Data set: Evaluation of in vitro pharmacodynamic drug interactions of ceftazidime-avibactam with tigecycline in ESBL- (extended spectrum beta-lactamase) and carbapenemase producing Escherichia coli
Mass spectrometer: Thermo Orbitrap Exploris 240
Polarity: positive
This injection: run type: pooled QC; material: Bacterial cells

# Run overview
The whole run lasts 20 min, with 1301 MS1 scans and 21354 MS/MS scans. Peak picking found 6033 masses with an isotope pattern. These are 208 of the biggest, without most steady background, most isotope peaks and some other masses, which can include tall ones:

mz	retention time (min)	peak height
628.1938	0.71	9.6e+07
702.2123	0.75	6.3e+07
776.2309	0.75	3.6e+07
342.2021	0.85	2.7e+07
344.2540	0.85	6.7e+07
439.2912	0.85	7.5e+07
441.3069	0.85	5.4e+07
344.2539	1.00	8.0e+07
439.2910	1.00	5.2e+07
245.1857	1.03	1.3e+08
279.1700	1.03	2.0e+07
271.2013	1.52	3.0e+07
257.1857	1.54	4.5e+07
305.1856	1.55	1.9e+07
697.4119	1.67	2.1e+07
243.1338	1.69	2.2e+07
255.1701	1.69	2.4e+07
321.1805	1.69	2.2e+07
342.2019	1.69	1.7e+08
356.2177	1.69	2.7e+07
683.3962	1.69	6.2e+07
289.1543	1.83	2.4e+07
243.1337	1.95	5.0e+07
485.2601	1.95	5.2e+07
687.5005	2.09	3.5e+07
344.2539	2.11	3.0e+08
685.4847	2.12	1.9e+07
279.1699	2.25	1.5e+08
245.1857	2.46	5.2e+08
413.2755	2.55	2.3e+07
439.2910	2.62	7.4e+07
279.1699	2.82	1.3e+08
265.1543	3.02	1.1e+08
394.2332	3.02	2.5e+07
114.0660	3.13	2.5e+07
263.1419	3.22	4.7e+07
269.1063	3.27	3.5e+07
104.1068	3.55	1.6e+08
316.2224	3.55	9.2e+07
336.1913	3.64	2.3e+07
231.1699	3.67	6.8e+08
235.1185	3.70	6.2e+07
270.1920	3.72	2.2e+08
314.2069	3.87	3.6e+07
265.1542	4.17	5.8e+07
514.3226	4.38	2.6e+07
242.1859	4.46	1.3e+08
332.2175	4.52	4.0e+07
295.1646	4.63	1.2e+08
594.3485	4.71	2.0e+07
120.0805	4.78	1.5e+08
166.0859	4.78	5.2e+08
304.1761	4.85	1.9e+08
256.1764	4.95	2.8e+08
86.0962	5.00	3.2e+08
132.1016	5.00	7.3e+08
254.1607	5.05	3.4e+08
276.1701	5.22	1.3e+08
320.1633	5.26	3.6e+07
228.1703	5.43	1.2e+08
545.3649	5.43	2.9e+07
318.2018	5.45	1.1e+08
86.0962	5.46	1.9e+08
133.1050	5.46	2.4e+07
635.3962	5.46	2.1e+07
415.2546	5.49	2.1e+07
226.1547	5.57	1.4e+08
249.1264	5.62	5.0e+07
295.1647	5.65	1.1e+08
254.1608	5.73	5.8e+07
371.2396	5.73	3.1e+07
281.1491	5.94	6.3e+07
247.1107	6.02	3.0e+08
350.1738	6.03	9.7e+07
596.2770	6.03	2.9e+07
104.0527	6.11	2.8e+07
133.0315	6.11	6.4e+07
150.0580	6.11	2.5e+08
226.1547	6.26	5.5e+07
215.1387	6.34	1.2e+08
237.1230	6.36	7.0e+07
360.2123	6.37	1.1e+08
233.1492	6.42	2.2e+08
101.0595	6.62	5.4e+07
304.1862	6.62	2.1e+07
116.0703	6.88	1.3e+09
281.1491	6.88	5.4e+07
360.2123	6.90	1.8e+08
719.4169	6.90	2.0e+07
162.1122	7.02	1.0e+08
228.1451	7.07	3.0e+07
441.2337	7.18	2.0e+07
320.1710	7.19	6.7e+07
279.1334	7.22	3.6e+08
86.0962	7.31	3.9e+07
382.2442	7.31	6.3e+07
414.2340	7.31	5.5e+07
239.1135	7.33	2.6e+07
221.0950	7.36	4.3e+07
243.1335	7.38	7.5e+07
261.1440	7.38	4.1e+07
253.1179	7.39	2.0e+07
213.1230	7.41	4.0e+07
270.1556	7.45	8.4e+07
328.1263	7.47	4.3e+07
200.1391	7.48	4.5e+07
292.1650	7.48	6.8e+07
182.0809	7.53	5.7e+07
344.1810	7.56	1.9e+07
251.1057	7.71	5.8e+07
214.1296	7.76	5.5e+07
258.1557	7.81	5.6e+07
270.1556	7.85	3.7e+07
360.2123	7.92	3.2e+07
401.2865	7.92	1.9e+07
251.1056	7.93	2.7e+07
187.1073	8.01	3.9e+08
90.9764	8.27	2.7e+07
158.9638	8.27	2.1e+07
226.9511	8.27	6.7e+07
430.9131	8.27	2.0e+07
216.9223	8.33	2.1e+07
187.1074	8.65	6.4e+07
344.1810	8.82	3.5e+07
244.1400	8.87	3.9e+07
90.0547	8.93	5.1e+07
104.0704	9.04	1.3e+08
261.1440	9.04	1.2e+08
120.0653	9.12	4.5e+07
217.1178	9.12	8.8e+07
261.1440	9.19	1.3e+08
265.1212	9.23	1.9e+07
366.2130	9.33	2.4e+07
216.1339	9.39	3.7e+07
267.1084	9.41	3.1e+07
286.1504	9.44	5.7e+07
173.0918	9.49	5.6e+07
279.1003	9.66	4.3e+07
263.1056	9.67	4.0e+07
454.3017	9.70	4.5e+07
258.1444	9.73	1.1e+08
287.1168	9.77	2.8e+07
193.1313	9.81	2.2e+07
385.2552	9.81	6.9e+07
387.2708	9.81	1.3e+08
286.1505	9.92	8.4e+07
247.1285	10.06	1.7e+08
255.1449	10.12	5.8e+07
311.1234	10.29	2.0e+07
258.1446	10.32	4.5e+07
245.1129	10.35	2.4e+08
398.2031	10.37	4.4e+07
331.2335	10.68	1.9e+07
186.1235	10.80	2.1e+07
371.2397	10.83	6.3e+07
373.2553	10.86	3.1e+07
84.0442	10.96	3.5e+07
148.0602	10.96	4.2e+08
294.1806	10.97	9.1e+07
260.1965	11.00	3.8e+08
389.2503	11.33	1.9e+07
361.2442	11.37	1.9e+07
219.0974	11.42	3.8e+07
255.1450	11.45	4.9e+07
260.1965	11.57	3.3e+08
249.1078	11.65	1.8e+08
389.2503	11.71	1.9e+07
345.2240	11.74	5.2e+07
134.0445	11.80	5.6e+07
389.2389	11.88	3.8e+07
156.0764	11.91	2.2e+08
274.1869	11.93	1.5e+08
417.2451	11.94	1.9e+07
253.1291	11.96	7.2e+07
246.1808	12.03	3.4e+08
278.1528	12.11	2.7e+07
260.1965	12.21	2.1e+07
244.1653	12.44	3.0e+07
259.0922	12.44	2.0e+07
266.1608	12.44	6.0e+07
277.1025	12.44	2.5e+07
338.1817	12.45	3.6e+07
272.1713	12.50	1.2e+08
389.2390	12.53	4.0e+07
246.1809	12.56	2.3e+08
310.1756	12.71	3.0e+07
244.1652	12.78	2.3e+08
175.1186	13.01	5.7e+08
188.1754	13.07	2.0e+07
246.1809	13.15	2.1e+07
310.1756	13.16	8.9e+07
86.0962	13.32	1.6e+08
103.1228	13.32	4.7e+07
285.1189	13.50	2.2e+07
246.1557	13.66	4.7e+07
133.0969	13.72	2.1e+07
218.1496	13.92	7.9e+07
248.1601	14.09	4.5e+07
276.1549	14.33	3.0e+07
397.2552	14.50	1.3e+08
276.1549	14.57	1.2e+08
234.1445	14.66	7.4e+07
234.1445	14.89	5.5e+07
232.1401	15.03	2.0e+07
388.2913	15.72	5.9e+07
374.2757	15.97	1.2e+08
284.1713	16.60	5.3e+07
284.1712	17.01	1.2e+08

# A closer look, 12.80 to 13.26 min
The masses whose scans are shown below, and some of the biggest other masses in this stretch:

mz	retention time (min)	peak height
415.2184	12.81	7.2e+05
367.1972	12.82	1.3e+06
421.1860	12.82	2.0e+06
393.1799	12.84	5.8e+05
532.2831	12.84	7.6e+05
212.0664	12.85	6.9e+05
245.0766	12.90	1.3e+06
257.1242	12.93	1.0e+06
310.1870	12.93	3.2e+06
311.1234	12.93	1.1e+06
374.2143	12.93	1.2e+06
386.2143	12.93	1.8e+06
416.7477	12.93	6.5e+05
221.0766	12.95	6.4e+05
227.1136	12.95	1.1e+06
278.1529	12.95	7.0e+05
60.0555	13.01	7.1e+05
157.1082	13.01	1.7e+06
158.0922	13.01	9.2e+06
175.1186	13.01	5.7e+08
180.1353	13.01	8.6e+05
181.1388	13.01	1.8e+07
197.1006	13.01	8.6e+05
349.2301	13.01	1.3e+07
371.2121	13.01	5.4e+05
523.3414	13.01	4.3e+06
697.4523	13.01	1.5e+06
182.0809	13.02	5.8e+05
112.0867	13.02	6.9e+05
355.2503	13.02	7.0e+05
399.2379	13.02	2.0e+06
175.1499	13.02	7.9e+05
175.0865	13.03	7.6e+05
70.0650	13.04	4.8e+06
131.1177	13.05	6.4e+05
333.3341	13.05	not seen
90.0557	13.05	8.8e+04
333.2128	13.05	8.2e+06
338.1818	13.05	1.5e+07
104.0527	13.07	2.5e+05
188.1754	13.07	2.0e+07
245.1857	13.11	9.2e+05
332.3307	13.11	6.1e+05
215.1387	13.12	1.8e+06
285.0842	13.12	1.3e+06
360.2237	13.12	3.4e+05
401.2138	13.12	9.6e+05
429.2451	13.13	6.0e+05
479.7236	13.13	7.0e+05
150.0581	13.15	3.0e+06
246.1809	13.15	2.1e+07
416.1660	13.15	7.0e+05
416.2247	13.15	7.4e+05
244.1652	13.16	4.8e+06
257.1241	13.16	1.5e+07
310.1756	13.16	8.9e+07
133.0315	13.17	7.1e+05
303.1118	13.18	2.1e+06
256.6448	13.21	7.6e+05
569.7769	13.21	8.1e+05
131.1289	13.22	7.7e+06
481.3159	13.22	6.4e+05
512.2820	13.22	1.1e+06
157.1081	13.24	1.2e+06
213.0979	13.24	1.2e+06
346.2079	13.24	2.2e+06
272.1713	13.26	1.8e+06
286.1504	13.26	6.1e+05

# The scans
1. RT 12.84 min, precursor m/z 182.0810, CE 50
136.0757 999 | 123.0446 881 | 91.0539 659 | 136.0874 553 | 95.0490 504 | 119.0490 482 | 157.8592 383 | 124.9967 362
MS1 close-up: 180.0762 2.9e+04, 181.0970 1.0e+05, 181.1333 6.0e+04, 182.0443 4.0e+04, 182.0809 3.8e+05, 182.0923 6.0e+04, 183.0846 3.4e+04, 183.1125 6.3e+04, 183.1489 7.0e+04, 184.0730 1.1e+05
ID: Likely Tyrosine, NC(Cc1ccc(O)cc1)C(=O)O (C9H11NO3, [M+H]+). Class: Carboxylic acids and derivatives.
Chance of each structure for C9H11NO3 [M+H]+:
- Tyrosine, NC(Cc1ccc(O)cc1)C(=O)O: 89%
- none of these: 11%
Fragment ions:
- 91.0539: C7H7+ benzyl/tropylium
- 95.0490: C6H7O+ (loss of C3H5NO2)
- 119.0490: C8H7O+ (loss of CH5NO2)
- 123.0446: C7H7O2+ (loss of C2H5NO)
- 136.0757: C8H10NO+ tyrosine immonium

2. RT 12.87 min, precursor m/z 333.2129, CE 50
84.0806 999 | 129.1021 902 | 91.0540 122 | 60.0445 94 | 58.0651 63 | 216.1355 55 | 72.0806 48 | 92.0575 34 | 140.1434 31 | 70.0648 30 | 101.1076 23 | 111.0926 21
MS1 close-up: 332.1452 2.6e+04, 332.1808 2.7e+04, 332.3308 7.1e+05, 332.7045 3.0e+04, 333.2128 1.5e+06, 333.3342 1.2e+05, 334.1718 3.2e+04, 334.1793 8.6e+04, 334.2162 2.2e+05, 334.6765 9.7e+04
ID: [M+H]+ of C14H28N4O5; a weak lead is Ser-Lys-Val, CC(C)C(NC(=O)C(CCCCN)NC(=O)C(N)CO)C(=O)O or something close to it. Class: Polypeptides.
Fragment ions:
- 58.0651: C3H8N+
- 60.0445: C2H6NO+
- 72.0806: C4H10N+
- 84.0806: C5H10N+
- 91.0540: C7H7+
- 129.1021: C6H13N2O+

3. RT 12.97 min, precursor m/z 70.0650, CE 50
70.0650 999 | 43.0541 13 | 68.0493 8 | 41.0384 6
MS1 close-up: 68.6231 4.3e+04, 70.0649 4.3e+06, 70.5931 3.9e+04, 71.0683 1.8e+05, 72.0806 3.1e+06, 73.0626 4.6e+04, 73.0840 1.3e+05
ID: Composition C4H8N+; not identified further.
Fragment ions:
- 41.0384: C3H5+ (loss of CH3N)
- 43.0541: C3H7+ (loss of HCN)
- 70.0650: C4H8N+ precursor

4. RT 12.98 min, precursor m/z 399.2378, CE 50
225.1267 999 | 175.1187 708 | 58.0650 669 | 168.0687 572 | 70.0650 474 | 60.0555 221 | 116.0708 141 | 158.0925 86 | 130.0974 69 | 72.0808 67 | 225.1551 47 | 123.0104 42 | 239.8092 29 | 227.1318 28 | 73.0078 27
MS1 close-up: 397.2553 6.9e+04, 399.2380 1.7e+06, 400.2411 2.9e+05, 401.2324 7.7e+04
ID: Fragments with one fitting formula: 158.0925 C6H12N3O2+, 130.0974 C5H12N3O+, 116.0708 C5H10NO2+, 72.0808 C4H10N+, 70.0650 C4H8N+, 58.0650 C3H8N+. Often a marker: 70.0650 (proline immonium); isomers are possible. No formula scored well. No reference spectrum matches.

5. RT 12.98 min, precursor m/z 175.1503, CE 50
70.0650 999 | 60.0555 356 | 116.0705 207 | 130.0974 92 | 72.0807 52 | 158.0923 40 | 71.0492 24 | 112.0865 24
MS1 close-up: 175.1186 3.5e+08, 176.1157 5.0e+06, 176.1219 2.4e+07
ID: No formula scored well. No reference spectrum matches. The spectrum may be mixed.

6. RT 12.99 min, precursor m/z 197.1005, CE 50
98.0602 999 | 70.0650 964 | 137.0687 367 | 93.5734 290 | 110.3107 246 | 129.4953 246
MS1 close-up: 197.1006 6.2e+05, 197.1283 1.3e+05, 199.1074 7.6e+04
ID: Tentatively Arginine, NC(N)=NCCCC(N)C(=O)O (C6H14N4O2, [M+Na]+). Class: Carboxylic acids and derivatives. This scan alone may not settle the call.
Chance of each structure for C6H14N4O2 [M+Na]+:
- Arginine, NC(N)=NCCCC(N)C(=O)O: 52%
- none of these: 48%
Fragment ions:
- 70.0650: C4H8N+
- 98.0602: C5H8NO+ (loss of CH6N3NaO)
- 137.0687: C5H10N2NaO+ (loss of CH4N2O)

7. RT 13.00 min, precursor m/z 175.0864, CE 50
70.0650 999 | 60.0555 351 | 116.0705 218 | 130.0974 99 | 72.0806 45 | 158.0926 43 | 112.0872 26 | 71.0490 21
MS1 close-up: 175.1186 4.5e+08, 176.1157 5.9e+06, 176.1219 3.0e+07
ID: No formula scored well. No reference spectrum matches. The spectrum may be mixed.

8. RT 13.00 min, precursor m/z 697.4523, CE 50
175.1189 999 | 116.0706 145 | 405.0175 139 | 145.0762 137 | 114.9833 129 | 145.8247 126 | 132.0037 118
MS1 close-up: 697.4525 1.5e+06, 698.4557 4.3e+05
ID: Fragments with one fitting formula: 145.0762 C9H9N2+, 116.0706 C5H10NO2+. No formula scored well. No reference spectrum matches.

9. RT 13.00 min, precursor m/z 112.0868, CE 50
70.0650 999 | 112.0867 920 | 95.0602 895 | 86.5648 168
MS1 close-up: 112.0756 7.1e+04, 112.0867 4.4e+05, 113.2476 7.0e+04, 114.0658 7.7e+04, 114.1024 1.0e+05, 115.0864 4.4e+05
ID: Composition C5H10N3+; not identified further. May be an in-source fragment.
Fragment ions:
- 70.0650: C4H8N+ (loss of CH2N2)
- 95.0602: C5H7N2+ (loss of NH3)
- 112.0867: C5H10N3+ precursor

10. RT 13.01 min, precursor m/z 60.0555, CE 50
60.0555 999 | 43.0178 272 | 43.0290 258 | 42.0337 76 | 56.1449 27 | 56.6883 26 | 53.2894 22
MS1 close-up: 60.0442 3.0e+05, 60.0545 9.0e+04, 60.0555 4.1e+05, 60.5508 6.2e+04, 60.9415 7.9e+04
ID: Composition CH6N3+; not identified further. The spectrum may be mixed.

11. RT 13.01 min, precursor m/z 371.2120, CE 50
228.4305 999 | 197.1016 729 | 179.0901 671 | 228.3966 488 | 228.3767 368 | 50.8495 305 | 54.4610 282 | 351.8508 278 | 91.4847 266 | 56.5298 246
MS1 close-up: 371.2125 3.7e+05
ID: Appears at about the same time as scan 6, and the two masses fit one molecule, C6H14N4O2, as [M+Na]+ there and [2M+Na]+ here. So this ion is probably C12H28N8NaO4+.

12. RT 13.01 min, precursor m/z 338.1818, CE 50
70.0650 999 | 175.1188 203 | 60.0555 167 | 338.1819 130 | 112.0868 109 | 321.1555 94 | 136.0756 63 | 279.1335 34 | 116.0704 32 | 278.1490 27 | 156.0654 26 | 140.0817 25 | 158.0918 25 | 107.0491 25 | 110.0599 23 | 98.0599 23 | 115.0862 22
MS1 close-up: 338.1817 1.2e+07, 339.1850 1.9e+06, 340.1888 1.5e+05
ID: [M+H]+ of C15H23N5O4; a weak lead is Arginyltyrosine, N=C(N)NCCCC(N)C(=O)NC(Cc1ccc(O)cc1)C(=O)O or something close to it. Class: Carboxylic acids and derivatives.
Chance of each structure for C15H23N5O4 [M+H]+:
- Arginyltyrosine, N=C(N)NCCCC(N)C(=O)NC(Cc1ccc(O)cc1)C(=O)O: 18%
- Kyotorphin, N=C(N)NCCCC(NC(=O)C(N)Cc1ccc(O)cc1)C(=O)O: 10%
- none of these: 72%
Fragment ions:
- 70.0650: C4H8N+
- 112.0868: C5H10N3+
- 136.0756: C8H10NO+
- 175.1188: C6H15N4O2+
- 321.1555: C15H21N4O4+ (loss of NH3)
- 338.1819: C15H24N5O4+ precursor

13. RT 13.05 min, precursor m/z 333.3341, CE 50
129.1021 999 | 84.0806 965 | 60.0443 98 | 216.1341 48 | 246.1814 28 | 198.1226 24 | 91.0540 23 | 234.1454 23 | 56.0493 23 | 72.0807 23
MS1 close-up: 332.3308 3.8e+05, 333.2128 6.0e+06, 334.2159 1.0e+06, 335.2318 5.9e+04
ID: Composition C23H42N+; not identified further. The selected precursor is its M+1 isotope peak.

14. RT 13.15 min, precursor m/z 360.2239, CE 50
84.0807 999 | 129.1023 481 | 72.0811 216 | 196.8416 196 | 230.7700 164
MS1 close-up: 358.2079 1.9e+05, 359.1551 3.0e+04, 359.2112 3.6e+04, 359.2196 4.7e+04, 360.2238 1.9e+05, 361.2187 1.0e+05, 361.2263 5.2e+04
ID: Ion C15H30N5O5+, likely [M+H]+ of C15H29N5O5; structure open.
Fragment ions:
- 72.0811: C4H10N+
- 84.0807: C5H10N+
- 129.1023: C6H13N2O+

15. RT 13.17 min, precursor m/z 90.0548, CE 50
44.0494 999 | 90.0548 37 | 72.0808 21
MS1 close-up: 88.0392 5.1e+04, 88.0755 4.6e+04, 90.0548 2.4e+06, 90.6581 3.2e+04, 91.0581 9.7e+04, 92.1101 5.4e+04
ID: Composition C3H8NO2+; not identified further.
Chance of each structure for C3H7NO2 [M+H]+:
- Alanine, CC(N)C(=O)O: 5%
- Sarcosine, CNCC(=O)O: 5%
- beta-Alanine, NCCC(=O)O: 5%
- Methylglycinate, COC(=O)CN: 3%
- none of these: 82%
Fragment ions:
- 44.0494: C2H6N+ (loss of CH2O2)
- 90.0548: C3H8NO2+ precursor

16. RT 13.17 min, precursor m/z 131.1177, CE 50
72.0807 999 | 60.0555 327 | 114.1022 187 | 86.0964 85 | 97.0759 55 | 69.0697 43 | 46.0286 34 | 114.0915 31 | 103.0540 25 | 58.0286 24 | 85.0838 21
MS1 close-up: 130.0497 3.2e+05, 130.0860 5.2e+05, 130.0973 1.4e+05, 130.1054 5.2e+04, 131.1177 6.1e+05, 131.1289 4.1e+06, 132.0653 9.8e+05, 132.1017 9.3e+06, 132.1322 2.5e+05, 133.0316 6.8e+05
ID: Ion C6H15N2O+, likely [M+H]+ of C6H14N2O; structure open.
Fragment ions:
- 69.0697: C5H9+ (loss of CH6N2O)
- 72.0807: C4H10N+ (loss of C2H5NO)
- 86.0964: C5H12N+ (loss of CH3NO)
- 97.0759: C5H9N2+

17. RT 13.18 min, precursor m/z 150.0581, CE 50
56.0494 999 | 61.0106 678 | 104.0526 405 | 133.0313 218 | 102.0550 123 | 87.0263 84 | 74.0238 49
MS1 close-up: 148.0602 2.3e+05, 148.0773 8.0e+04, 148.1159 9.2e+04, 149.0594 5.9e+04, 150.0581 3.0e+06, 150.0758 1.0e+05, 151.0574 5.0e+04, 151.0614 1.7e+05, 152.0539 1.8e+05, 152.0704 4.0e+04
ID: Level 2: Methionine | C5H11NO2S | [M+H]+ | CSCCC(N)C(=O)O. Compound class: Carboxylic acids and derivatives.
Fragment ions:
- 56.0494: C3H6N+ (loss of C2H6O2S)
- 61.0106: C2H5S+ (loss of C3H7NO2)
- 74.0238: C2H4NO2+ (loss of C3H8S)
- 87.0263: C4H7S+ (loss of CH5NO2)
- 102.0550: C4H8NO2+ (loss of CH4S)
- 104.0526: C4H10NS+ (loss of CH2O2)
- 133.0313: C5H9O2S+ (loss of NH3)

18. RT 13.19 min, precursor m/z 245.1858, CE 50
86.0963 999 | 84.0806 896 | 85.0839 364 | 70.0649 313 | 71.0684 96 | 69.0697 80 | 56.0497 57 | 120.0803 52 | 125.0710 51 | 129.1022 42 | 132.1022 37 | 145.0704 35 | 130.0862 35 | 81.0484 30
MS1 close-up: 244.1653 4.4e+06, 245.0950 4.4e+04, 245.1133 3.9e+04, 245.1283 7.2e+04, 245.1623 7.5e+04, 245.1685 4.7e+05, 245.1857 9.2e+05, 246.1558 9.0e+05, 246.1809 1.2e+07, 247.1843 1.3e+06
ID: Ion C12H25N2O3+, likely [M+H]+ of C12H24N2O3; structure open. Class: Carboxylic acids and derivatives.
Fragment ions:
- 56.0497: C3H6N+
- 69.0697: C5H9+
- 70.0649: C4H8N+
- 84.0806: C5H10N+
- 86.0963: C5H12N+
- 120.0803: C8H10N+
- 125.0710: C6H9N2O+
- 129.1022: C6H13N2O+

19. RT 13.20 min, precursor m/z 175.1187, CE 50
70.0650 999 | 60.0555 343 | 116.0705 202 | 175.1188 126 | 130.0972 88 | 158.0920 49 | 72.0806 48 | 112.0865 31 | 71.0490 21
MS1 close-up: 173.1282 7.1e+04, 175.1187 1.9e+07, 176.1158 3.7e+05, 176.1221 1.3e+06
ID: This mass peaks at the same time as that of scan 6, and the two masses fit one molecule, C6H14N4O2, as [M+Na]+ there and [M+H]+ here. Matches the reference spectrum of Arginine. Formula C6H14N4O2, ion [M+H]+, structure N=C(N)NCCCC(N)C(=O)O. Regioisomers cannot be ruled out by MS2. (Carboxylic acids and derivatives).
Fragment ions:
- 70.0650: C4H8N+
- 71.0490: C4H7O+
- 72.0806: C4H10N+
- 112.0865: C5H10N3+ (loss of CH5NO2)
- 116.0705: C5H10NO2+ (loss of CH5N3)
- 130.0972: C5H12N3O+ (loss of CH3NO)
- 158.0920: C6H12N3O2+ (loss of NH3)
- 175.1188: C6H15N4O2+ precursor

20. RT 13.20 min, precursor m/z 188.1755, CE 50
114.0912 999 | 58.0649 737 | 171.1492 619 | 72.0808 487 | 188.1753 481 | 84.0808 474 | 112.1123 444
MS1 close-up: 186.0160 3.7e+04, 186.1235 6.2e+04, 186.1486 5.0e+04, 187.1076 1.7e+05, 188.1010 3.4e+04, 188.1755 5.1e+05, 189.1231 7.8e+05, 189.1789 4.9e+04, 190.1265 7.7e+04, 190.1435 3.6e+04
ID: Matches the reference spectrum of N8-Acetylspermidine. Formula C9H21N3O, ion [M+H]+, structure CC(O)=NCCCCNCCCN. Belongs to Organic acids and derivatives / Carboximidic acids and derivatives.
Fragment ions:
- 58.0649: C3H8N+
- 72.0808: C4H10N+
- 84.0808: C5H10N+
- 112.1123: C7H14N+ (loss of C2H8N2O)
- 114.0912: C6H12NO+ (loss of C3H10N2)
- 171.1492: C9H19N2O+ (loss of NH3)
- 188.1753: C9H22N3O+ precursor

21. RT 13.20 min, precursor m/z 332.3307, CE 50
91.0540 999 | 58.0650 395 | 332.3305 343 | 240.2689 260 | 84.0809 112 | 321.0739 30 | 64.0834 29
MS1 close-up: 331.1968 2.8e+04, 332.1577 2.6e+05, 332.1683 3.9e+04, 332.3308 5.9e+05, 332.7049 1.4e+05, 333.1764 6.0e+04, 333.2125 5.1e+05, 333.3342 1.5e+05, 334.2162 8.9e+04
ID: Composition C23H42N+; not identified further. Class: Benzene and substituted derivatives.
Fragment ions:
- 58.0650: C3H8N+
- 84.0809: C5H10N+
- 91.0540: C7H7+
- 240.2689: C16H34N+ (loss of C7H8)
- 332.3305: C23H42N+ precursor

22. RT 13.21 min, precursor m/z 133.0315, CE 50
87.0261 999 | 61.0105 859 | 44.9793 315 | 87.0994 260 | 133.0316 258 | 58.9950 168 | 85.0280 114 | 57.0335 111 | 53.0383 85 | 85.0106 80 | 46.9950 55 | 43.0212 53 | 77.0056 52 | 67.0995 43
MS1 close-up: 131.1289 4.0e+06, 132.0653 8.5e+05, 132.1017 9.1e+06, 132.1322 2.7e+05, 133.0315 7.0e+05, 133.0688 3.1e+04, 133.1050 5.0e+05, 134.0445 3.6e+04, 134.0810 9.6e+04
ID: Composition C5H9O2S+; not identified further.
Fragment ions:
- 44.9793: CHS+ (loss of C4H8O2)
- 46.9950: CH3S+ (loss of C4H6O2)
- 53.0383: C4H5+ (loss of CH4O2S)
- 57.0335: C3H5O+ (loss of C2H4OS)
- 58.9950: C2H3S+ (loss of C3H6O2)
- 61.0105: C2H5S+ (loss of C3H4O2)
- 77.0056: C2H5OS+ (loss of C3H4O)
- 85.0106: C4H5S+ (loss of CH4O2)
- 85.0280: C4H5O2+ (loss of CH4S)
- 87.0261: C4H7S+ (loss of CH2O2)
- 133.0316: C5H9O2S+ precursor

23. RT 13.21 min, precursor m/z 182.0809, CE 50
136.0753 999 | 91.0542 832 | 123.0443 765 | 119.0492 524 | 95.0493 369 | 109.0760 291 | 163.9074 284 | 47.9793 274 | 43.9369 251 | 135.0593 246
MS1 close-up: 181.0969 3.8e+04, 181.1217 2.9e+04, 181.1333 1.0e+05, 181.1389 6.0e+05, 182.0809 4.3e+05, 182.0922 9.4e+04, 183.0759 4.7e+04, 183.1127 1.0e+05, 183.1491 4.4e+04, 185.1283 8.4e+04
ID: Level 3: C9H11NO3 | [M+H]+ | Tyrosine or isomer | NC(Cc1ccc(O)cc1)C(=O)O. Belongs to Carboxylic acids and derivatives.
Fragment ions:
- 91.0542: C7H7+ (loss of C2H5NO3)
- 95.0493: C6H7O+ (loss of C3H5NO2)
- 119.0492: C8H7O+ (loss of CH5NO2)
- 123.0443: C7H7O2+ (loss of C2H5NO)
- 136.0753: C8H10NO+ (loss of CH2O2)

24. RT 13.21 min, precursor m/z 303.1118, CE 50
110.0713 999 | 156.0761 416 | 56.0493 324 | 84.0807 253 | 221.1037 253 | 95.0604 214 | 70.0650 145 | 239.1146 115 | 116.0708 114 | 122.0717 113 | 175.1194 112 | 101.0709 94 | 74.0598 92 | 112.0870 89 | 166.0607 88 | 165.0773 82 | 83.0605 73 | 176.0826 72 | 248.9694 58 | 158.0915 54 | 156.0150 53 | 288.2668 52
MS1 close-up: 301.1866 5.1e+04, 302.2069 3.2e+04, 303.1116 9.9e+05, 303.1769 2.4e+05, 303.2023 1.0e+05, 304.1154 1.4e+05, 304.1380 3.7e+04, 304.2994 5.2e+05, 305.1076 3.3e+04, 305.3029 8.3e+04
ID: Ion C11H19N4O4S+, likely [M+H]+ of C11H18N4O4S; structure open. Class: Carboxylic acids and derivatives.
Chance of each structure for C11H18N4O4S [M+H]+:
- CS(=O)CCC(N)C(=O)NC(Cc1cnc[nH]1)C(=O)O (in silico): 22%
- none of these: 78%
Fragment ions:
- 56.0493: C3H6N+
- 70.0650: C4H8N+
- 74.0598: C3H8NO+
- 83.0605: C4H7N2+
- 84.0807: C5H10N+
- 95.0604: C5H7N2+
- 101.0709: C4H9N2O+
- 110.0713: C5H8N3+
- 112.0870: C5H10N3+
- 116.0708: C5H10NO2+
- 122.0717: C6H8N3+
- 156.0761: C6H10N3O2+
- 158.0915: C6H12N3O2+
- 165.0773: C7H9N4O+
- 166.0607: C7H8N3O2+
- 175.1194: C6H15N4O2+
- 176.0826: C9H10N3O+
- 221.1037: C10H13N4O2+
- 239.1146: C10H15N4O3+ (loss of CH4OS)

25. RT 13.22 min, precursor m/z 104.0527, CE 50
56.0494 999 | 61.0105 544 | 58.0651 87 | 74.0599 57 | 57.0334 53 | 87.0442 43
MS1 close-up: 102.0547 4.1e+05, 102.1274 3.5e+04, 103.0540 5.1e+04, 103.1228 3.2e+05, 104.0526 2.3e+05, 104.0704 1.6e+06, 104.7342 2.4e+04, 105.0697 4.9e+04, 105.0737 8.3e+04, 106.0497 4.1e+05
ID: Composition C4H10NS+; not identified further. May be an in-source fragment.
Fragment ions:
- 56.0494: C3H6N+ (loss of CH4S)
- 58.0651: C3H8N+ (loss of CH2S)
- 61.0105: C2H5S+ (loss of C2H5N)

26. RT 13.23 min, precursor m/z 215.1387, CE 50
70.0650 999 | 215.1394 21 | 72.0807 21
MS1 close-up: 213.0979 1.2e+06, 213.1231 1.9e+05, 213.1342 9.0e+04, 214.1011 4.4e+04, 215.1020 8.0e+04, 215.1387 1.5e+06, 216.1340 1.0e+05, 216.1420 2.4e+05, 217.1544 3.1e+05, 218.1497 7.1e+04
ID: Composition C10H19N2O3+; not identified further. Class: Carboxylic acids and derivatives. May be an in-source fragment.
Fragment ions:
- 70.0650: C4H8N+
- 215.1394: C10H19N2O3+ precursor

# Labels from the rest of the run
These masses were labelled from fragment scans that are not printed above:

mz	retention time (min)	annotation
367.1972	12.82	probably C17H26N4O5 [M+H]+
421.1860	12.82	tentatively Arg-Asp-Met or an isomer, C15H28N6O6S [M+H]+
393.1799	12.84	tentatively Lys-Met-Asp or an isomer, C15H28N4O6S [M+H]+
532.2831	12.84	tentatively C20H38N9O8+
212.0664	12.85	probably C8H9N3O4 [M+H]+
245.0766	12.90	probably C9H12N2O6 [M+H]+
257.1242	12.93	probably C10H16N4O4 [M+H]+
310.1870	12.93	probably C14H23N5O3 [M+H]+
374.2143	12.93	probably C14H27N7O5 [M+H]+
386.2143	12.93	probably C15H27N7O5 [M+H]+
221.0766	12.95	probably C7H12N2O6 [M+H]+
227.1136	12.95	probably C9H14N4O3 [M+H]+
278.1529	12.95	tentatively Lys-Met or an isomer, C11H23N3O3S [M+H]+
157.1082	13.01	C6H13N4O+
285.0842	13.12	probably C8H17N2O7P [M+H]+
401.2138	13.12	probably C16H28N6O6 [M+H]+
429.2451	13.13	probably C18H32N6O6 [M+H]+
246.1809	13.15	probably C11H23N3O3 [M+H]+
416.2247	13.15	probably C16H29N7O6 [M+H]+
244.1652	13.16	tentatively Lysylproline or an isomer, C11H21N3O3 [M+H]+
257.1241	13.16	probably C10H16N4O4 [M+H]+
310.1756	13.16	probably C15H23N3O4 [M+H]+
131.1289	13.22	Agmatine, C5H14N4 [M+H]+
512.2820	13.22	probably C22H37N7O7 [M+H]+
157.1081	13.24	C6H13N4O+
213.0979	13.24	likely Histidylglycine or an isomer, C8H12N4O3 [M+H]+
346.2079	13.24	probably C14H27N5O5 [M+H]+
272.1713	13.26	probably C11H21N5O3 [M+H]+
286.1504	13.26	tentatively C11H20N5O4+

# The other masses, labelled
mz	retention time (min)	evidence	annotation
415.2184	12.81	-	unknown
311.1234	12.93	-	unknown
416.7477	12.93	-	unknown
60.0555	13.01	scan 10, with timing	CH6N3+, probably an in-source fragment of the molecule that gives 175.1186 (putatively Arginine)
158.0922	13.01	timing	probably [M+H-NH3]+ of the molecule that gives 175.1186 (putatively Arginine)
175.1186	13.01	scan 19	putatively Arginine, C6H14N4O2 [M+H]+
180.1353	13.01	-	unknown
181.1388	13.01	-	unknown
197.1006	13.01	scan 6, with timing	probably [M+Na]+ of the molecule that gives 175.1186 (putatively Arginine)
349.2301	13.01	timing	probably [2M+H]+ of the molecule that gives 175.1186 (putatively Arginine)
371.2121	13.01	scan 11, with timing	probably [2M+Na]+ of the molecule that gives 175.1186 (putatively Arginine)
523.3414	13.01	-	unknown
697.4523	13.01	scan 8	unknown
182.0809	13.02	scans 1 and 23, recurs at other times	likely Tyrosine, C9H11NO3 [M+H]+ (perhaps background, or a peak's tail)
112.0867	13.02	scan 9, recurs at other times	C5H10N3+ (perhaps background, or a peak's tail)
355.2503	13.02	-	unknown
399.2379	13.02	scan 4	unknown
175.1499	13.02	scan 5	unknown
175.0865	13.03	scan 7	unknown
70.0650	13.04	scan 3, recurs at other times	C4H8N+ (perhaps background, or a peak's tail)
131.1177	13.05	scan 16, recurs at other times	probably C6H14N2O [M+H]+ (perhaps background, or a peak's tail)
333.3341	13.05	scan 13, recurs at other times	perhaps an isotope peak of C23H42N+ (not in the survey scan, so doubtful) (perhaps background, or a peak's tail)
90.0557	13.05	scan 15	C3H8NO2+
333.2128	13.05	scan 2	tentatively Ser-Lys-Val or an isomer, C14H28N4O5 [M+H]+
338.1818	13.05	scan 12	tentatively Arginyltyrosine or an isomer, C15H23N5O4 [M+H]+
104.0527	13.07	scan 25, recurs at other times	C4H10NS+ (perhaps background, or a peak's tail)
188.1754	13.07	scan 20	putatively N8-Acetylspermidine, C9H21N3O [M+H]+
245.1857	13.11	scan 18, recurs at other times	probably C12H24N2O3 [M+H]+ (perhaps background, or a peak's tail)
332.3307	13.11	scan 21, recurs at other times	C23H42N+ (perhaps background, or a peak's tail)
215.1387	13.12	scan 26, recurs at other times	C10H19N2O3+ (perhaps background, or a peak's tail)
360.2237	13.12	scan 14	probably C15H29N5O5 [M+H]+
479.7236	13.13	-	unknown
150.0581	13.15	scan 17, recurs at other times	putatively Methionine, C5H11NO2S [M+H]+ (perhaps background, or a peak's tail)
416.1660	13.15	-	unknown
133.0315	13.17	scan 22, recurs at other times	C5H9O2S+ (perhaps background, or a peak's tail)
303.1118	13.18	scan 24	probably C11H18N4O4S [M+H]+
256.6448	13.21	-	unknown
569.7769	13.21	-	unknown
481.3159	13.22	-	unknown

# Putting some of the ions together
- At 13.01 min, 6 masses probably come from one molecule, putatively Arginine (C6H14N4O2): 175.1186 [M+H]+, 197.1006 [M+Na]+, 349.2301 [2M+H]+, 371.2121 [2M+Na]+, 158.0922 [M+H-NH3]+ and 60.0555 fragment.